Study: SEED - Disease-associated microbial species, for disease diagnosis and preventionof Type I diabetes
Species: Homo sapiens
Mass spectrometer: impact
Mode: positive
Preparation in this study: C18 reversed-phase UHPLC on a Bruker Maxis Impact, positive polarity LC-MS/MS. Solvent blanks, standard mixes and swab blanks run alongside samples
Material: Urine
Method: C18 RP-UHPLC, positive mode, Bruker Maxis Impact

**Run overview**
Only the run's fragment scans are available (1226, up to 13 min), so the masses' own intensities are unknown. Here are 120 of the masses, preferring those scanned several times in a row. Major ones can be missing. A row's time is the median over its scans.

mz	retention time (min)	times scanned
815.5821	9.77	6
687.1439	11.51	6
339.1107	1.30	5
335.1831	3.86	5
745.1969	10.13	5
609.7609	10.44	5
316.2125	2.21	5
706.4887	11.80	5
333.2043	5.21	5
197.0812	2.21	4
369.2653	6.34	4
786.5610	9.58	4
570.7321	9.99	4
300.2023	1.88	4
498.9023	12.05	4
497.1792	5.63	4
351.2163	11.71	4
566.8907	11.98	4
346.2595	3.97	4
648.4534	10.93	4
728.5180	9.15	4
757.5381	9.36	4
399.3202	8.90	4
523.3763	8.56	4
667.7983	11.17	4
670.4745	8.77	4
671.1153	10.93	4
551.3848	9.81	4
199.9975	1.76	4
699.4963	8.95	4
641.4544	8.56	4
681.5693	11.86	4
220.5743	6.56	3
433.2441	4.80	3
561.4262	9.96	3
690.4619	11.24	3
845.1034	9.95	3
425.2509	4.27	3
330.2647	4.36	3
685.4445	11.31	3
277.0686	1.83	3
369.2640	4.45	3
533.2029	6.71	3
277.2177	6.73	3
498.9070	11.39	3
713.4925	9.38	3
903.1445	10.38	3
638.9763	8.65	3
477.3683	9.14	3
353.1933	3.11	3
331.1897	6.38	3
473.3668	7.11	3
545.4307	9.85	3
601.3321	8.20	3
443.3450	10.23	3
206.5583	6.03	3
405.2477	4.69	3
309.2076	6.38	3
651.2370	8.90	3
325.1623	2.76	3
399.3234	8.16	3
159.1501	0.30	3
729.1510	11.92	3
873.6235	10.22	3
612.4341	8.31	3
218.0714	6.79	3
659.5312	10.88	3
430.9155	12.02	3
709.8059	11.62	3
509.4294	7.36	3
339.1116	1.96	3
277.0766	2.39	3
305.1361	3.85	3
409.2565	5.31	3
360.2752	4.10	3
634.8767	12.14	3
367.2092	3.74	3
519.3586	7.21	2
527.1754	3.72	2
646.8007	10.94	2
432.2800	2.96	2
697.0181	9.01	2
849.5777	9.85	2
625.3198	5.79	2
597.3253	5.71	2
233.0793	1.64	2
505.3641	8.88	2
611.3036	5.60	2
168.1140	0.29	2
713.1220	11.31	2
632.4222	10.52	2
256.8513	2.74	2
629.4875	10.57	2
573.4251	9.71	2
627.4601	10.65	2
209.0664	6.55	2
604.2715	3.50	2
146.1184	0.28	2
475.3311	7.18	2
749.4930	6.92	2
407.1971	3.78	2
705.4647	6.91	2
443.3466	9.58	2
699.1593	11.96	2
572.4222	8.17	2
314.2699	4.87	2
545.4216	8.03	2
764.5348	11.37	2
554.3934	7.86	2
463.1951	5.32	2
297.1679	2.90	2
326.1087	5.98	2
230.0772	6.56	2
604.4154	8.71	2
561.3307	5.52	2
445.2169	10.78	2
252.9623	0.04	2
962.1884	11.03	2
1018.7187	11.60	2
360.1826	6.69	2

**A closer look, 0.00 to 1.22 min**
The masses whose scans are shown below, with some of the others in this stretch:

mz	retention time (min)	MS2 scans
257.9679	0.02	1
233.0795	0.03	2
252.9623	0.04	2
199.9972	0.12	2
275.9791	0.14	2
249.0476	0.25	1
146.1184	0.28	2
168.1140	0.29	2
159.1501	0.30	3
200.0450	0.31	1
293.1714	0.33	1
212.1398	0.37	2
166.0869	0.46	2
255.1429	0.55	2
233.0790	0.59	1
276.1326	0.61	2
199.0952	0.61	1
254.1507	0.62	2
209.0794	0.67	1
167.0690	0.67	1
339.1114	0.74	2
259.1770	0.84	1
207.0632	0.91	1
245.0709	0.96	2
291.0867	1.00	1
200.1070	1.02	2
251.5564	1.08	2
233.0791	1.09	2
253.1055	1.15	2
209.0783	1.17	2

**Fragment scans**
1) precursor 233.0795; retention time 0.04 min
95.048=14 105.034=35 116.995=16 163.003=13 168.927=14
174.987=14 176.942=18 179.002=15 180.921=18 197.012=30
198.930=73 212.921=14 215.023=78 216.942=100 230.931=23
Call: Likely inorganic or metal-containing ion. A better scan would help confirm this. (p = 0.73)

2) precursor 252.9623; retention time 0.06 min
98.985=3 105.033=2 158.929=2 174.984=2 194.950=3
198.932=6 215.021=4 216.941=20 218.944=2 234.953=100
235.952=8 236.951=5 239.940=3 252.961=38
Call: Likely inorganic or metal-containing ion. (p = 0.80)

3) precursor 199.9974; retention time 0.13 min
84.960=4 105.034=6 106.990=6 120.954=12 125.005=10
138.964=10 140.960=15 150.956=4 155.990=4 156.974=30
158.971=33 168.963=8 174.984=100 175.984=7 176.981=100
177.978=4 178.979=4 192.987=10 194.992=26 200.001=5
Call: Likely inorganic or metal-containing ion. (p = 0.80)

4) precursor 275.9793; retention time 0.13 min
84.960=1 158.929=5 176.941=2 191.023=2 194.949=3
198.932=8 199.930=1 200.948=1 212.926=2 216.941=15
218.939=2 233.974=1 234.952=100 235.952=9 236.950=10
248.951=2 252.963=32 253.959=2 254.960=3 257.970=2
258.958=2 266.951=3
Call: Likely inorganic or metal-containing ion. (p = 0.80)

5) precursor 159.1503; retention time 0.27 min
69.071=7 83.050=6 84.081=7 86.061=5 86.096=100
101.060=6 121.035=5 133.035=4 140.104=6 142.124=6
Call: [M+H]+ of C8H18N2O: C3:0 Cadaverine, CCC(=O)NCCCCCN. (p = 0.93). Likely class: Carboxylic acids and derivatives.
Ranked candidates for C8H18N2O [M+H]+: C3:0 Cadaverine, CCC(=O)NCCCCCN, p=93%; none of these, p=7%
Annotated peaks: 142.124 C8H16NO+ (NH3 lost); 86.096 C5H12N+ (C3H7NO lost); 86.061 C4H8NO+ (C4H11N lost); 84.081 C5H10N+ (C3H9NO lost); 83.050 C5H7O+; 69.071 C5H9+ (C3H10N2O lost)

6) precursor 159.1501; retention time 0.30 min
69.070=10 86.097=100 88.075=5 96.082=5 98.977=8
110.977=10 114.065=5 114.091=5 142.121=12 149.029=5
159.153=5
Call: C8H19N2O+; most likely C8H18N2O as [M+H]+. No structure assigned. (p = 0.82).
Annotated peaks: 142.121 C8H16NO+ (NH3 lost); 114.091 C6H12NO+ (C2H7N lost); 96.082 C6H10N+; 88.075 C4H10NO+ (C4H9N lost); 86.097 C5H12N+ (C3H7NO lost); 69.070 C5H9+ (C3H10N2O lost)

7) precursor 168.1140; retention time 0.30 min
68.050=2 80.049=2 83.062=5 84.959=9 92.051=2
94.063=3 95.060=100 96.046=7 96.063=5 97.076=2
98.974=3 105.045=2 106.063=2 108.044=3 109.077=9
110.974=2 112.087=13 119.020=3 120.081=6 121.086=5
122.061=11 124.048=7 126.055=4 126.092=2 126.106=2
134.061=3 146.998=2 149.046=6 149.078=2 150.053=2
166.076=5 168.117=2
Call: C8H14N3O+; most likely C8H13N3O as [M+H]+. No structure assigned. (p = 0.94).
Annotated peaks: 122.061 C7H8NO+ (CH6N2 lost); 112.087 C5H10N3+ (C3H4O lost); 109.077 C6H9N2+ (C2H5NO lost); 96.046 C5H6NO+ (C3H8N2 lost); 95.060 C5H7N2+ (C3H7NO lost); 83.062 C4H7N2+ (C4H7NO lost)

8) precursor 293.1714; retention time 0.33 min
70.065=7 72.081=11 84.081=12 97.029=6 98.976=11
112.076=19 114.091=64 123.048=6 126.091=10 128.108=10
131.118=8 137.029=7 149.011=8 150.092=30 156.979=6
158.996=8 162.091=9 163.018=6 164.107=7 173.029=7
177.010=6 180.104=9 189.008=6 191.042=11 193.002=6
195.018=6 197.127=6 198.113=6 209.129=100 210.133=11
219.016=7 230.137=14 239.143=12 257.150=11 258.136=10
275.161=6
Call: C12H25N2O6+; most likely C12H24N2O6 as [M+H]+. No structure assigned. A better scan would help confirm this. (p = 0.86).
Annotated peaks: 275.161 C12H23N2O5+ (H2O lost); 258.136 C12H20NO5+ (H2O + NH3 lost); 257.150 C12H21N2O4+ (2 H2O lost); 230.137 C11H20NO4+ (CH5NO2 lost); 209.129 C11H17N2O2+; 198.113 C10H16NO3+; 197.127 C10H17N2O2+; 180.104 C10H14NO2+; 164.107 C10H14NO+; 162.091 C10H12NO+; 150.092 C9H12NO+; 131.118 C6H15N2O+; 128.108 C7H14NO+; 126.091 C7H12NO+; 114.091 C6H12NO+; 112.076 C6H10NO+; 97.029 C5H5O2+; 84.081 C5H10N+; 72.081 C4H10N+; 70.065 C4H8N+

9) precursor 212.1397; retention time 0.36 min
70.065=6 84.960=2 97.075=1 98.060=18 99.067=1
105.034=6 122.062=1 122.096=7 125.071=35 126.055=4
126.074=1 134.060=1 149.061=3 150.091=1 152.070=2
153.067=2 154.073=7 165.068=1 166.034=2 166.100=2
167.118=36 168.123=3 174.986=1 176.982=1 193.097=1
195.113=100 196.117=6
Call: Ion formula C10H18N3O2+; adduct and structure open. (p = 0.99). Likely class: Carboxylic acids and derivatives.
Ranked candidates: NCCCC1NC(=O)C2CCCN2C1=O as [M+H]+, p=21%; 3,6-bis(prop-2-enyl)piperazine-2,5-dione, C=CCC1NC(=O)C(CC=C)NC1=O as [M+NH4]+, p=6%; C=CCC1NC(=O)C2CCCN2C1=O as [M+NH4]+, p=5%; O=C1C2CCCN2C(=O)C2CCCN12 as [M+NH4]+, p=3%; none of these, p=65%
Annotated peaks: 195.113 C10H15N2O2+ (NH3 lost); 167.118 C9H15N2O+ (CH3NO lost); 125.071 C6H9N2O+ (C4H9NO lost); 122.096 C8H12N+ (C2H6N2O2 lost); 105.034 C7H5O+; 98.060 C5H8NO+; 70.065 C4H8N+

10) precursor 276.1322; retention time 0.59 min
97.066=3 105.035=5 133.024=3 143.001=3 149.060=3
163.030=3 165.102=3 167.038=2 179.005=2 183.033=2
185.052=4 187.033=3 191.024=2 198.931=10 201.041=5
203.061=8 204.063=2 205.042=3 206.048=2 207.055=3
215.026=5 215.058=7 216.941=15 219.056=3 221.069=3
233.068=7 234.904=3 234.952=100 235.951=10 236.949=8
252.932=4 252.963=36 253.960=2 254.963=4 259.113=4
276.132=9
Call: Ion formula C12H19N3NaO3+; adduct and structure open. This ion alone may not settle the call. Much of the strong signal is not assigned to this ion.

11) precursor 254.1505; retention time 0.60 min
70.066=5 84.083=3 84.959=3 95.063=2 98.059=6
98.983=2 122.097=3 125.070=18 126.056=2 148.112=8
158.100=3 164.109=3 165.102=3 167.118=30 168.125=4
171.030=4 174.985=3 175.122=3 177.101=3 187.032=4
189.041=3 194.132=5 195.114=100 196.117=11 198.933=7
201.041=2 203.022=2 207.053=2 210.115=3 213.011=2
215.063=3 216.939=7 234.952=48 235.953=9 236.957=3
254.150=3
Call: C12H20N3O3+; most likely C12H19N3O3 as [M+H]+. No structure assigned. A better scan would help confirm this. (p = 0.81).
Ranked candidates for C12H19N3O3 [M+H]+: CCCCC(=O)NC(Cc1cncn1C)C(=O)O (in silico), p=14%; CC(C)CC(=O)NC(Cc1cncn1C)C(=O)O (in silico), p=5%; none of these, p=81%
Annotated peaks: 254.150 C12H20N3O3+ (precursor); 195.114 C10H15N2O2+ (C2H5NO lost); 167.118 C9H15N2O+ (C3H5NO2 lost); 148.112 C10H14N+; 125.070 C6H9N2O+; 98.059 C5H8NO+; 70.066 C4H8N+

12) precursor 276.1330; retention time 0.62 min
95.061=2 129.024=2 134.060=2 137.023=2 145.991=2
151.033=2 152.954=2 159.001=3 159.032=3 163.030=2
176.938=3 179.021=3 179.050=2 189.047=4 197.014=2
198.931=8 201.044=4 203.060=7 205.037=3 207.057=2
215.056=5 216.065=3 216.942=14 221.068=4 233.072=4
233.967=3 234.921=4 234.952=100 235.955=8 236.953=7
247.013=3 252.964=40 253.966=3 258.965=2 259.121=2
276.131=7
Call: Appears at about the same time as scan 11, and the two masses fit one molecule, C12H19N3O3, as [M+H]+ there and [M+Na]+ here. From this scan alone: Likely inorganic or metal-containing ion. (p = 0.80)

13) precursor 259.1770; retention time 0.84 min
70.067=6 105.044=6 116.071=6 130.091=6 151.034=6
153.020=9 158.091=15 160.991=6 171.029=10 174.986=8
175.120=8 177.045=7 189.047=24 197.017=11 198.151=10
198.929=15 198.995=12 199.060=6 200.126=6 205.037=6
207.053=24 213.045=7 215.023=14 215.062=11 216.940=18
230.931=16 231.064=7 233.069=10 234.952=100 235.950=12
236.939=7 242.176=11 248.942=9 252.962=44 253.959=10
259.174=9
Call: Ion formula C11H23N4O3+; adduct and structure open. A better scan would help confirm this. Much of the strong signal is not assigned to this ion.

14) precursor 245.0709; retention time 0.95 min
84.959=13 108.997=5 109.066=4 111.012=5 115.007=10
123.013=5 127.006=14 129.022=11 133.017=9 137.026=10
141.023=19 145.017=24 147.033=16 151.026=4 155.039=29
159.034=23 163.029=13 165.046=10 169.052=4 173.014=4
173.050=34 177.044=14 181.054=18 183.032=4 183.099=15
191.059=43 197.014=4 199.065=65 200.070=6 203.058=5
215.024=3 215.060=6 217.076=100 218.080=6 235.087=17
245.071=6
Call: Likely metal adduct ion. A better scan would help confirm this. (p = 0.80)

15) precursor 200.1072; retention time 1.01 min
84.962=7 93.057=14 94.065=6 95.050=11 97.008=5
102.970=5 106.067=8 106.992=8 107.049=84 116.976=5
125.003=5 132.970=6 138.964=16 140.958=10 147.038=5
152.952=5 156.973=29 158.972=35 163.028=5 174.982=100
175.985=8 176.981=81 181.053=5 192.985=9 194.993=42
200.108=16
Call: C13H14NO+; most likely C13H13NO as [M+H]+. No structure assigned. Much of the strong signal is not assigned to this ion.

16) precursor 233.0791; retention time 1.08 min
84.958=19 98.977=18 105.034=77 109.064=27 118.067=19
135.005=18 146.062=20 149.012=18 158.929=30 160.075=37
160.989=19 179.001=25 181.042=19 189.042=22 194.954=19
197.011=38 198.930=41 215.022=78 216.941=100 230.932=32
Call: Likely inorganic or metal-containing ion. A better scan would help confirm this. (p = 0.76)

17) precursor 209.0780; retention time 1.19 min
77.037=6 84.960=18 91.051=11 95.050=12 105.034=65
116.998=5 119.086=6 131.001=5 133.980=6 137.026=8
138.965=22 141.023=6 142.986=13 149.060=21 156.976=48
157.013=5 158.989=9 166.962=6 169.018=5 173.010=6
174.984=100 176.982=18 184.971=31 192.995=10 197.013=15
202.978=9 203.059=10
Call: Likely inorganic or metal-containing ion. A better scan would help confirm this. (p = 0.78)

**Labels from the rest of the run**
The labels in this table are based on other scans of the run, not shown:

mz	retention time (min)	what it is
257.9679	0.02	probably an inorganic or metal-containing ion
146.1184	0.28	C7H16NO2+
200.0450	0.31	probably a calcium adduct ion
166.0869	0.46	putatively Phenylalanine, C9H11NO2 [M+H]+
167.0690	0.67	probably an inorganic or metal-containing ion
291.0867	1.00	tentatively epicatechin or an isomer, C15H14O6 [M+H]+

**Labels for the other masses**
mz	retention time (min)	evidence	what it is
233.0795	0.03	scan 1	probably an inorganic or metal-containing ion
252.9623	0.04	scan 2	probably an inorganic or metal-containing ion
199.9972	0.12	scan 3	probably an inorganic or metal-containing ion
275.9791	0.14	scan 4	probably an inorganic or metal-containing ion
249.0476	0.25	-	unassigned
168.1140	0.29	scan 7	probably C8H13N3O [M+H]+
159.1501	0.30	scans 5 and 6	C3:0 Cadaverine, C8H18N2O [M+H]+
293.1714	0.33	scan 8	probably C12H24N2O6 [M+H]+
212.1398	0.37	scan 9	C10H18N3O2+
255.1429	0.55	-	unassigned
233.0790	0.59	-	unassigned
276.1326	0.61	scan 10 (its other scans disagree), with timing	probably [M+Na]+ of the molecule that gives 254.1507 (C12H19N3O3)
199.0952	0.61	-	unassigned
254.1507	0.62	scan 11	probably C12H19N3O3 [M+H]+
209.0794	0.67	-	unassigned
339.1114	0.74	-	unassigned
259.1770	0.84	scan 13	probably C11H23N4O3+ (the spectrum may be mixed)
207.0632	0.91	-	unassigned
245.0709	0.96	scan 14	probably a metal adduct ion
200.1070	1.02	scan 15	probably C13H13NO [M+H]+ (the spectrum may be mixed)
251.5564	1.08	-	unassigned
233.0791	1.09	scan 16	probably an inorganic or metal-containing ion
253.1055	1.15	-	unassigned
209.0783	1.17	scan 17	probably an inorganic or metal-containing ion

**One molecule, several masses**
- At 0.62 min, 2 masses probably come from one molecule, C12H19N3O3: 254.1507 [M+H]+ and 276.1326 [M+Na]+.